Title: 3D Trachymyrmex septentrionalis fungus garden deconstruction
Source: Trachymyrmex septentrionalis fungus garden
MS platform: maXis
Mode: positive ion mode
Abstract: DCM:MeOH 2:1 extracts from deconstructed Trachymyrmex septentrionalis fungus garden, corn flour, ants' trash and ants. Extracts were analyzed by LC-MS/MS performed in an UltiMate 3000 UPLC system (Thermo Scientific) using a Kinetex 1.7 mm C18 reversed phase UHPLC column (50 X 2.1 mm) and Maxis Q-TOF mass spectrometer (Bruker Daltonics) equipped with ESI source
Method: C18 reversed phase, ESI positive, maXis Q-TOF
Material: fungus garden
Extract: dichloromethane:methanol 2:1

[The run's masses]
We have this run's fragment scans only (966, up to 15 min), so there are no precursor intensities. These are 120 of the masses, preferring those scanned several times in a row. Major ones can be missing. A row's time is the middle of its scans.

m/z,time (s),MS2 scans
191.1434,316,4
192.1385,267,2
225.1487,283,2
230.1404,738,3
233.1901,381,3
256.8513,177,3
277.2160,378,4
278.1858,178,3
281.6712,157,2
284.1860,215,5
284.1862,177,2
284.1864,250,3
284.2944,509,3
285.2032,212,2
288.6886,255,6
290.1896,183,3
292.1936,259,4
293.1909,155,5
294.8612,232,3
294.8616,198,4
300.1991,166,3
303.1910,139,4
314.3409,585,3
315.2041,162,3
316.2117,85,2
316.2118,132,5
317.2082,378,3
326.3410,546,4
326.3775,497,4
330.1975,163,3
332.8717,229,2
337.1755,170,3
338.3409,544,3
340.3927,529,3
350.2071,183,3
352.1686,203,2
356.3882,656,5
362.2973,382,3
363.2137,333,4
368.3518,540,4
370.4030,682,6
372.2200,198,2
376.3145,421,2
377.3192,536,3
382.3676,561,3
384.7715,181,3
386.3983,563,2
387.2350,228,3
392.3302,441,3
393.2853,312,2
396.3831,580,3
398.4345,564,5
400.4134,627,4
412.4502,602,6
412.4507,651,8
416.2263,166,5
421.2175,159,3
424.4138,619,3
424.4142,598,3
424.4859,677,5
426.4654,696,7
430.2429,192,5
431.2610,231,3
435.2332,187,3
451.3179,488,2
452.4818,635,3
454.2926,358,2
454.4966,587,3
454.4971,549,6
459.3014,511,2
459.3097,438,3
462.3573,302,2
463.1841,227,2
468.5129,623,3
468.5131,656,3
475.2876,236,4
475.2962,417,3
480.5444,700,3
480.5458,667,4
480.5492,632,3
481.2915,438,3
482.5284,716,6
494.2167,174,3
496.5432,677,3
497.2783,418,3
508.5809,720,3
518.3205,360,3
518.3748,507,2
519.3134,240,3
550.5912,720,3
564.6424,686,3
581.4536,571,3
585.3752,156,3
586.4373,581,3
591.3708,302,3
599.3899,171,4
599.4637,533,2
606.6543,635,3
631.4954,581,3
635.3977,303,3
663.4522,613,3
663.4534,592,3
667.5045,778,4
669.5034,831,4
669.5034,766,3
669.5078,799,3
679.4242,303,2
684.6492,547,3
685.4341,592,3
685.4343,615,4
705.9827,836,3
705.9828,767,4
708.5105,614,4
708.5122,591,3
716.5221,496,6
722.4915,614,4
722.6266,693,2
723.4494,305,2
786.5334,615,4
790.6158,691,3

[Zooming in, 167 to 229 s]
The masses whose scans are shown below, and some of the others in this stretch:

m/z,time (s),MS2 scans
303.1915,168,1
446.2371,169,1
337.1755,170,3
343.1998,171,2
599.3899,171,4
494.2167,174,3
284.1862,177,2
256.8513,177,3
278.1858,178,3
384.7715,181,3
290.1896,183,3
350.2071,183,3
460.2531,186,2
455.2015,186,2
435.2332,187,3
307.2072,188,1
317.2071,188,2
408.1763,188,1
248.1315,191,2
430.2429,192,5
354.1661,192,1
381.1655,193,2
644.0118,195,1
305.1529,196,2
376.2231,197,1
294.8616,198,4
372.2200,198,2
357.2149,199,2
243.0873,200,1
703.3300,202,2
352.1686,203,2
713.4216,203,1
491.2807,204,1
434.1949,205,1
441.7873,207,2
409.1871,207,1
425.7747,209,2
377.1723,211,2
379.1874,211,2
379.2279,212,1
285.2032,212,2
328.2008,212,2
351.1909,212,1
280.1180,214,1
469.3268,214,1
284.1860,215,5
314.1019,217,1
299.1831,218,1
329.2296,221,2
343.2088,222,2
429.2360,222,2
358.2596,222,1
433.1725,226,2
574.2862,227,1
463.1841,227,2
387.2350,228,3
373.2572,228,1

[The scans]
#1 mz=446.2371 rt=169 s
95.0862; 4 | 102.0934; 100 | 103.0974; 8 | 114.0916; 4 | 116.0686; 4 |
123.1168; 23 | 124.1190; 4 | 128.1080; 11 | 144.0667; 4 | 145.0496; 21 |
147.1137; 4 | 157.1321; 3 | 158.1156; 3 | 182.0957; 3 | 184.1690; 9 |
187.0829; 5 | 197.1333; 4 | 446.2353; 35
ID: Small ions: 128.1080 C7H14NO+, 123.1168 C9H15+. No confident formula. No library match.

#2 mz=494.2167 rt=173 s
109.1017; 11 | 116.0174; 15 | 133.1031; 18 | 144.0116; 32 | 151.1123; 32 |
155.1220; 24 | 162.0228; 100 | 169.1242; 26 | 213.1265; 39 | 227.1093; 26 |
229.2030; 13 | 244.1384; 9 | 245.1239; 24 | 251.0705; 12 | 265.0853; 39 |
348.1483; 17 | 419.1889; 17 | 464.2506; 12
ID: Likely formula C20H35N3O9S ([M+H]+, ion C20H36N3O9S+). Class: Carboxylic acids and derivatives.
Assigned peaks:
- 109.1017 = C8H13+
- 116.0174 = C4H6NOS+
- 144.0116 = C5H6NO2S+
- 151.1123 = C10H15O+
- 162.0228 = C5H8NO3S+
- 213.1265 = C13H15N3+•
- 244.1384 = C12H22NO2S+
- 245.1239 = C15H19NS+•
- 348.1483 = C15H26NO6S+ (C5H10N2O3 lost)
- 419.1889 = C18H31N2O7S+ (C2H5NO2 lost)
Chance of each structure for C20H35N3O9S [M+H]+:
- NC(CCC(=O)NC(CSC(CCCCCCCO)CC(=O)O)C(=O)NCC(=O)O)C(=O)O (in silico) 18%
- other 82%

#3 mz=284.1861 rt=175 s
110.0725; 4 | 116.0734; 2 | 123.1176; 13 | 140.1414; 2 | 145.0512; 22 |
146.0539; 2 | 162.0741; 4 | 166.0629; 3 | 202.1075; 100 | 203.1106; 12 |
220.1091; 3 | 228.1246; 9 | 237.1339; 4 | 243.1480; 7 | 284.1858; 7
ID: Ion formula probably C15H26NO4+. A better scan would help confirm this.
Assigned peaks:
- 123.1176 = C9H15+ (C6H11NO4 lost)
- 202.1075 = C9H16NO4+ (C6H10 lost)
- 228.1246 = C11H18NO4+ (C4H8 lost)
- 284.1858 = precursor

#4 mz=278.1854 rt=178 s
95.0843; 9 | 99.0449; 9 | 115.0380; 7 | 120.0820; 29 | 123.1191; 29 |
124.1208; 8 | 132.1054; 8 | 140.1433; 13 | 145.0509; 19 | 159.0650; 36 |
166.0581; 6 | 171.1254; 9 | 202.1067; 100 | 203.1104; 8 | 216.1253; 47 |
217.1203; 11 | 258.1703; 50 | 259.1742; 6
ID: Small ions: 140.1433 C9H18N+, 99.0449 C5H7O2+. No confident formula. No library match.

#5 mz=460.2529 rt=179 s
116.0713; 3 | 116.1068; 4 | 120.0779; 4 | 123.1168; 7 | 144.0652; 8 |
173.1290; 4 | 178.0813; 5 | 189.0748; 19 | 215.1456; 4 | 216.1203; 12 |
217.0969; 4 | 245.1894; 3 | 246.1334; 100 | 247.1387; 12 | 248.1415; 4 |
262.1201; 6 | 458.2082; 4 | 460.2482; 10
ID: Likely formula C22H37NO9 ([M+H]+, ion C22H38NO9+). A better scan would help confirm this.
Assigned peaks:
- 123.1168 = C9H15+
- 144.0652 = C6H10NO3+
- 246.1334 = C11H20NO5+
Chance of each structure for C22H37NO9 [M+H]+:
- COC(=O)CCC(=O)OC1CC(C)(C)N(CCOC(=O)CCC(=O)OCCO)C(C)(C)C1 (in silico) 15%
- other 85%

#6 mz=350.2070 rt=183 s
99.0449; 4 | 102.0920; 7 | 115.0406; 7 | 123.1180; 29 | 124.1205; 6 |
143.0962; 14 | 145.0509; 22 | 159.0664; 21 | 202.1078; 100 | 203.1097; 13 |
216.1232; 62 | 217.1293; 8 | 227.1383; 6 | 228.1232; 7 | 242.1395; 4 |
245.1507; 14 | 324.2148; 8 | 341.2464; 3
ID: Small ions: 123.1180 C9H15+. Candidate ion formulas, none certain: C18H28N3O4+ 0.43. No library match.

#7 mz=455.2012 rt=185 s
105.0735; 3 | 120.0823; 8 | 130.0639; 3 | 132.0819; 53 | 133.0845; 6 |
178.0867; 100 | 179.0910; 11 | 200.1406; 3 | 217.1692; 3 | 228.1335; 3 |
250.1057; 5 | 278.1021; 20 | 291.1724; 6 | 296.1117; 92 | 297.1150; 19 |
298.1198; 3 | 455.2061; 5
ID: Candidate ion formulas, none certain: C21H31N2O9+ 0.63. Top candidate: [M+H]+ of C21H30N2O9. If C21H31N2O9+: assigned ions: 291.1724 C16H23N2O3+, 278.1021 C14H16NO5+, 178.0867 C10H12NO2+, 132.0819 C9H10N+, 120.0823 C8H10N+. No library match.

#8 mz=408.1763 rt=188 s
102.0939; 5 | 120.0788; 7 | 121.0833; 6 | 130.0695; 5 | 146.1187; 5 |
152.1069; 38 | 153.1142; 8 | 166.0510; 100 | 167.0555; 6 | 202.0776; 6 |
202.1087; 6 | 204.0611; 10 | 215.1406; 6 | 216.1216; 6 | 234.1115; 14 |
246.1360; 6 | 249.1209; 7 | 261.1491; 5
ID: Likely formula C19H25N3O7 ([M+H]+, ion C19H26N3O7+). A better scan would help confirm this.
Assigned peaks:
- 146.1187 = C7H16NO2+
- 152.1069 = C9H14NO+
- 166.0510 = C8H8NO3+
- 202.1087 = C9H16NO4+
- 204.0611 = C6H10N3O5+
- 215.1406 = C10H19N2O3+ (C9H7NO4 lost)
- 246.1360 = C11H20NO5+ (C8H6N2O2 lost)
- 261.1491 = C16H21O3+ (C3H5N3O4 lost)

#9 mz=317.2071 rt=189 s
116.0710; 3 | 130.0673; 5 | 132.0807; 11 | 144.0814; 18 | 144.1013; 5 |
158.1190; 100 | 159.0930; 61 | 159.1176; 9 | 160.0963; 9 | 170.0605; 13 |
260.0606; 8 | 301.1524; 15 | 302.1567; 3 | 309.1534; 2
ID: Likely formula C15H28N2O5 ([M+H]+, ion C15H29N2O5+). Class: Carboxylic acids and derivatives.
Assigned peaks:
- 132.0807 = C9H10N+
- 144.0814 = C10H10N+
- 158.1190 = C8H16NO2+ (C7H13NO3 lost)
- 159.0930 = C10H11N2+
- 159.1176 = C12H15+
- 170.0605 = C11H8NO+

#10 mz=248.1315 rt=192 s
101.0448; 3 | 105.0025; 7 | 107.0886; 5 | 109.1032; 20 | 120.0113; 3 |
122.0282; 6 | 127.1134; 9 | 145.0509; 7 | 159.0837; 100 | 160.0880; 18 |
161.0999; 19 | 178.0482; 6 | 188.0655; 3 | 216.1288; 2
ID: Ion formula probably C11H22NO3S+. A better scan would help confirm this.
Assigned peaks:
- 122.0282 = C3H8NO2S+ (C8H14O lost)
- 159.0837 = C8H15OS+ (C3H7NO2 lost)
- 161.0999 = C8H17OS+ (C3H5NO2 lost)

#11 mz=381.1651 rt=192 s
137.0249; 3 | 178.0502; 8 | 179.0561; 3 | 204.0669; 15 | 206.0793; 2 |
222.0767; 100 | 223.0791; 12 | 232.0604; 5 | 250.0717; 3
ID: Likely formula C18H24N2O7 ([M+H]+, ion C18H25N2O7+). Class: Carboxylic acids and derivatives.
Assigned peaks:
- 178.0502 = C9H8NO3+
- 204.0669 = C11H10NO3+ (C7H15NO4 lost)
- 222.0767 = C11H12NO4+ (C7H13NO3 lost)
- 232.0604 = C12H10NO4+ (C6H15NO3 lost)

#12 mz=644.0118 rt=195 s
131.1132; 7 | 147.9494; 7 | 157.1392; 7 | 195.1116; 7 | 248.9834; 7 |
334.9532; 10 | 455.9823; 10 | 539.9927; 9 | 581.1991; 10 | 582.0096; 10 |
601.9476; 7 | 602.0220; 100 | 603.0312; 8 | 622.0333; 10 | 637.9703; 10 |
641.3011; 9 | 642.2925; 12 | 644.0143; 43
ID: No confident formula. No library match.

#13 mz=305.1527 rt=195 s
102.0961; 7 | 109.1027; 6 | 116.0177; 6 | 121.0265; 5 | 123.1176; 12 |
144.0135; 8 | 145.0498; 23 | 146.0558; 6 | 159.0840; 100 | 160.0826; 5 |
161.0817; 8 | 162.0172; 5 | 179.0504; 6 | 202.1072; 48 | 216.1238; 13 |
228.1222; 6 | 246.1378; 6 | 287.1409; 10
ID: Ion formula probably C13H25N2O4S+.
Assigned peaks:
- 116.0177 = C4H6NOS+ (C9H19NO3 lost)
- 123.1176 = C9H15+ (C4H10N2O4S lost)
- 145.0498 = C6H9O4+ (C7H16N2S lost)
- 159.0840 = C8H15OS+ (C5H10N2O3 lost)
- 161.0817 = C7H13O4+ (C6H12N2S lost)
- 179.0504 = C5H11N2O3S+ (C8H14O lost)
- 202.1072 = C9H16NO4+ (C4H9NS lost)
- 216.1238 = C10H18NO4+ (C3H7NS lost)

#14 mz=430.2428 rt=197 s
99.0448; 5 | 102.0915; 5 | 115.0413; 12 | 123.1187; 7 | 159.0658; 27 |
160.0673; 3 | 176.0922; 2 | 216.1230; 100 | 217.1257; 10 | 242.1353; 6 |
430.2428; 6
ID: [M+H]+ of C21H35NO8, probably COC(=O)CCC(=O)OCCN1C(C)(C)CC(OC(=O)CCC(=O)OC)CC1(C)C. Class: Carboxylic acids and derivatives.
Assigned peaks:
- 99.0448 = C5H7O2+
- 102.0915 = C5H12NO+
- 115.0413 = C8H5N+•
- 159.0658 = C7H11O4+ (piece *CCOC(=O)CCC(=O)OC)
- 216.1230 = C10H18NO4+
- 430.2428 = precursor
Chance of each structure for C21H35NO8 [M+H]+:
- COC(=O)CCC(=O)OCCN1C(C)(C)CC(OC(=O)CCC(=O)OC)CC1(C)C 78%
- other 22%

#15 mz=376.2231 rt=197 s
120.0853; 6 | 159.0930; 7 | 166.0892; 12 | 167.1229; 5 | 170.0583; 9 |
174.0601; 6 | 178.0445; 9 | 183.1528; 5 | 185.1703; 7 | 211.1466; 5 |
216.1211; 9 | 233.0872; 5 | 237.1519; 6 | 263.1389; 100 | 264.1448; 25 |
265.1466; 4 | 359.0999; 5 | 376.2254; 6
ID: Likely formula C20H29N3O4 ([M+H]+, ion C20H30N3O4+).
Assigned peaks:
- 159.0930 = C10H11N2+
- 263.1389 = C14H19N2O3+ (C6H11NO lost)
- 376.2254 = precursor
Chance of each structure for C20H29N3O4 [M+H]+:
- Ile-Pro-Phe, CCC(C)C(N)C(=O)N1CCCC1C(=O)NC(Cc1ccccc1)C(=O)O 37%
- Leu-Pro-Phe, CC(C)CC(N)C(=O)N1CCCC1C(=O)NC(Cc1ccccc1)C(=O)O 12%
- other 51%

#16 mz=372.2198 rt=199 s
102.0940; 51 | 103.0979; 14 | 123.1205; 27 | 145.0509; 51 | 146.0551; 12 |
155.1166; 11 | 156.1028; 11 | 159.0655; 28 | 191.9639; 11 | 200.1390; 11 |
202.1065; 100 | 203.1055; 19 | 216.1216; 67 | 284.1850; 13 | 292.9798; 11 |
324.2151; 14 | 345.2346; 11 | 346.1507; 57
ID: Small ions: 156.1028 C8H14NO2+. No confident formula. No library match.

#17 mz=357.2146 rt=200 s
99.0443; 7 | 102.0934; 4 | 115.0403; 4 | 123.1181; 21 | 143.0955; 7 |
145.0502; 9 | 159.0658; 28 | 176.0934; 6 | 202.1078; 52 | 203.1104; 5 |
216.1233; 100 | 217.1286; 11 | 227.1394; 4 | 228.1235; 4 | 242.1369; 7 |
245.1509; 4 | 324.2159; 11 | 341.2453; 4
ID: Reads as magnesium adduct ion (MgC17H34N2O2Cl+).

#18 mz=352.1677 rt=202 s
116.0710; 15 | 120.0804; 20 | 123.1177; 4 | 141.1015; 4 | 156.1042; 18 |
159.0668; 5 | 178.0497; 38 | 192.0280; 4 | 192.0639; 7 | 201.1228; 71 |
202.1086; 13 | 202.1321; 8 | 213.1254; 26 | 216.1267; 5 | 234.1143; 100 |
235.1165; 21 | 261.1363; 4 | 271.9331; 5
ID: Ion formula probably C20H22N3O3+. A better scan would help confirm this.
Assigned peaks:
- 116.0710 = C5H10NO2+
- 120.0804 = C8H10N+
- 123.1177 = C9H15+
- 178.0497 = C9H8NO3+ (C11H14N2 lost)
- 213.1254 = C10H17N2O3+ (C10H5N lost)
- 234.1143 = C13H16NO3+ (C7H6N2 lost)
Chance of each structure for C20H21N3O3 [M+H]+:
- Trp-Phe, NC(Cc1c[nH]c2ccccc12)C(=O)NC(Cc1ccccc1)C(=O)O 13%
- other 87%

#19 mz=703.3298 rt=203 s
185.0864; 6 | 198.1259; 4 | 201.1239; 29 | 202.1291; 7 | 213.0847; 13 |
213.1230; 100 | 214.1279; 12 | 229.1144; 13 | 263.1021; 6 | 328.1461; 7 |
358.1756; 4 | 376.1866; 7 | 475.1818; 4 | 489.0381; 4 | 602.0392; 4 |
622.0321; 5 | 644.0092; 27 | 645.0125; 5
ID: Likely formula C33H46N6O11 ([M+H]+, ion C33H47N6O11+).
Assigned peaks:
- 201.1239 = C9H17N2O3+
- 213.0847 = C4H13N4O6+
- 229.1144 = C5H17N4O6+

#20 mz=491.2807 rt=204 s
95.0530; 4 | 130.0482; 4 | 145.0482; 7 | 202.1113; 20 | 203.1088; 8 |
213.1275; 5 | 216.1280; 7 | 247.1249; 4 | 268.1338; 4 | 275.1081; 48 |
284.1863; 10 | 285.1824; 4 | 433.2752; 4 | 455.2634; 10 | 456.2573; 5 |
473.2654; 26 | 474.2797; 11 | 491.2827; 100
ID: Neutral losses: 2 H2O to 455.2634. No confident formula. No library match.

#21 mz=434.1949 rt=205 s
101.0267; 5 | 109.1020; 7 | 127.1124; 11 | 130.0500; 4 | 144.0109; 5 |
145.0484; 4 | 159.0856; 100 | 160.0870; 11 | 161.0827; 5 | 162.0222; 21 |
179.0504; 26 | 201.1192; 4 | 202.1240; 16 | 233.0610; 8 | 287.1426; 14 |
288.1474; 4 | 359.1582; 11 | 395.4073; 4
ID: Likely formula C18H31N3O7S ([M+H]+, ion C18H32N3O7S+).

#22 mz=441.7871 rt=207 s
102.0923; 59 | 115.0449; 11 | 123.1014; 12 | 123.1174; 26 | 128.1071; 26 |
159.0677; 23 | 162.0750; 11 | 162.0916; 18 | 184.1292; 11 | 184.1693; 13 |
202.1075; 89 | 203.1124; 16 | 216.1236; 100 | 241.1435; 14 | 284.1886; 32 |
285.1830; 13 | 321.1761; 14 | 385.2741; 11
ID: Small ions: 123.1174 C9H15+, 102.0923 C5H12NO+. No confident formula. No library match.

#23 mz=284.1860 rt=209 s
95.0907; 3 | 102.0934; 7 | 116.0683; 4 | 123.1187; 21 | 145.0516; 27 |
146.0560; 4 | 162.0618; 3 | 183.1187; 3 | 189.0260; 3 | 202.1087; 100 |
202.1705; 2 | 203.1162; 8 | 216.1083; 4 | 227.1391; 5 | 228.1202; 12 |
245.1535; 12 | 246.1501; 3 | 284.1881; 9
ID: The ion is C15H26NO4+. A better scan would help confirm this.
Assigned peaks:
- 202.1087 = C9H16NO4+ (C6H10 lost)
- 284.1881 = precursor

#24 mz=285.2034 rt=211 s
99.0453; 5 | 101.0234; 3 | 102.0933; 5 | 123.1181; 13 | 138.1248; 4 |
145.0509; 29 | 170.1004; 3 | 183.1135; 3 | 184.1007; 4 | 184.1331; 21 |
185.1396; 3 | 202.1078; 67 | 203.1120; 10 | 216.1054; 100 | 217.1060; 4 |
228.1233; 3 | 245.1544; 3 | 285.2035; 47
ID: No confident formula. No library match.

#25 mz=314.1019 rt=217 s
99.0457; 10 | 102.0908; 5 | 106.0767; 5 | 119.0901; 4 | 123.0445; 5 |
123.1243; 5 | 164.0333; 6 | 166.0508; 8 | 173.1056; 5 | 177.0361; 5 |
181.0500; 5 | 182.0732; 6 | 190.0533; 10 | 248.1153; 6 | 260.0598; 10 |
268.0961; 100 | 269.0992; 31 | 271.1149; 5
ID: Likely formula C17H15NO5 ([M+H]+, ion C17H16NO5+).
Assigned peaks:
- 123.0445 = C7H7O2+ (C10H9NO3 lost)
- 166.0508 = C8H8NO3+ (C9H8O2 lost)
- 181.0500 = C9H9O4+ (C8H7NO lost)
- 268.0961 = C16H14NO3+ (CH2O2 lost)

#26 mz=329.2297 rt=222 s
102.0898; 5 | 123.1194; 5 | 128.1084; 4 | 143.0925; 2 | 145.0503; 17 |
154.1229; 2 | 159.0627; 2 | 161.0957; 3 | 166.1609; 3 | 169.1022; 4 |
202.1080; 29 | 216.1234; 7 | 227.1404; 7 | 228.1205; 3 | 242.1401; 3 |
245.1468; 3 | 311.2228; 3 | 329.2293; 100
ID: Small ions: 169.1022 C13H13+, 143.0925 C5H11N4O+, 128.1084 C7H14NO+. No confident formula. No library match.

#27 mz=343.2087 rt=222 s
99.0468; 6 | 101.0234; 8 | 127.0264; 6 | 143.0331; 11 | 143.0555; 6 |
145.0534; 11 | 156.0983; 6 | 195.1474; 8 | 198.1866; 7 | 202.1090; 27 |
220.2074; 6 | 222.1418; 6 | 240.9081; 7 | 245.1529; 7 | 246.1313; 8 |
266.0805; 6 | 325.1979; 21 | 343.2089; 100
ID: The ion is C16H32NaO6+. A better scan would help confirm this.

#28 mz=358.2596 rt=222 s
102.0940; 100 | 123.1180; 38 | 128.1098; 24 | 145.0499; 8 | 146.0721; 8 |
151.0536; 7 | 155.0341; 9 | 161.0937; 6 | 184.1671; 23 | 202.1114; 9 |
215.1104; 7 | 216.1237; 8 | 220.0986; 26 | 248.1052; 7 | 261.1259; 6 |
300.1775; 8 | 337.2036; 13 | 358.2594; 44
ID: Ion formula probably C19H36NO5+. A better scan would help confirm this. Some main peaks are unassigned, so the spectrum may be mixed.

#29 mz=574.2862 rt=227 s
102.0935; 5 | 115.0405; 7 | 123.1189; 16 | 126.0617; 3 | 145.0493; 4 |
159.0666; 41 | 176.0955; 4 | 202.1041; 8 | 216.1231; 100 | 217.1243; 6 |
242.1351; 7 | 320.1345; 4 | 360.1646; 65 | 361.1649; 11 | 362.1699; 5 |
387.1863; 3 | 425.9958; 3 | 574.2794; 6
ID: Ion formula probably C27H44NO12+. A better scan would help confirm this.
Assigned peaks:
- 115.0405 = C5H7O3+
- 159.0666 = C7H11O4+
- 216.1231 = C10H18NO4+
- 360.1646 = C16H26NO8+

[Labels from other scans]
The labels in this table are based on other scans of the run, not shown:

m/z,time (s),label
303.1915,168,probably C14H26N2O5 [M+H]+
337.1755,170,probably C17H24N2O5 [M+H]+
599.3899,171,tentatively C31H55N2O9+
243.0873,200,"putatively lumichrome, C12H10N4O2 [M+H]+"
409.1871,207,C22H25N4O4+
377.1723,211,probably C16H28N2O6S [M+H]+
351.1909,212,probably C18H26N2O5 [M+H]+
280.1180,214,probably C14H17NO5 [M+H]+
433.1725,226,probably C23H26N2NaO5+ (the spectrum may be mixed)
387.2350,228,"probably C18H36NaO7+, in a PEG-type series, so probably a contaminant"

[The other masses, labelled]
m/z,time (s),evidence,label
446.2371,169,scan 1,no label
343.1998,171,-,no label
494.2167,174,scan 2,probably C20H35N3O9S [M+H]+
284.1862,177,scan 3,tentatively C15H26NO4+
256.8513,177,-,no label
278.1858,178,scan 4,no label
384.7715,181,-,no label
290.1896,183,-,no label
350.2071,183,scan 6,no label
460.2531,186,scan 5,probably C22H37NO9 [M+H]+
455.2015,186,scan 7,no label
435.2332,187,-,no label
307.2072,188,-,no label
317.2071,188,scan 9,probably C15H28N2O5 [M+H]+
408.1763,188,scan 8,probably C19H25N3O7 [M+H]+
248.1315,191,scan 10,tentatively C11H22NO3S+
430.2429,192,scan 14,"likely COC(=O)CCC(=O)OCCN1C(C)(C)CC(OC(=O)CCC(=O)OC)CC1(C)C, C21H35NO8 [M+H]+, usually a lab contaminant"
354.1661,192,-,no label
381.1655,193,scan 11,probably C18H24N2O7 [M+H]+
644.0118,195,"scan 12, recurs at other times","no label (perhaps background, or a peak's tail)"
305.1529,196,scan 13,tentatively C13H25N2O4S+
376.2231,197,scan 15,probably C20H29N3O4 [M+H]+
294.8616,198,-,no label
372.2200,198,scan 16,no label
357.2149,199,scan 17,probably a magnesium adduct ion
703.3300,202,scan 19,probably C33H46N6O11 [M+H]+
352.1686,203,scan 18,tentatively C20H22N3O3+
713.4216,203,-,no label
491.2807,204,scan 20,no label
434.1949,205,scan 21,probably C18H31N3O7S [M+H]+
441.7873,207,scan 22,no label
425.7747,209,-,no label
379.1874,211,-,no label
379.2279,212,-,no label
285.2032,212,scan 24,no label
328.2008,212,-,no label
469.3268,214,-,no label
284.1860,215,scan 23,probably C15H26NO4+
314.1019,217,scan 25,probably C17H15NO5 [M+H]+
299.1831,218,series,"likely a PEG-type polymer or detergent, in a series with steps of C2H4O"
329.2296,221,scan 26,no label
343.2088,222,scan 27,"probably C16H32NaO6+, in a PEG-type series, so probably a contaminant"
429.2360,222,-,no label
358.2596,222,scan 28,tentatively C19H36NO5+ (the spectrum may be mixed)
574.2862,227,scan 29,tentatively C27H44NO12+
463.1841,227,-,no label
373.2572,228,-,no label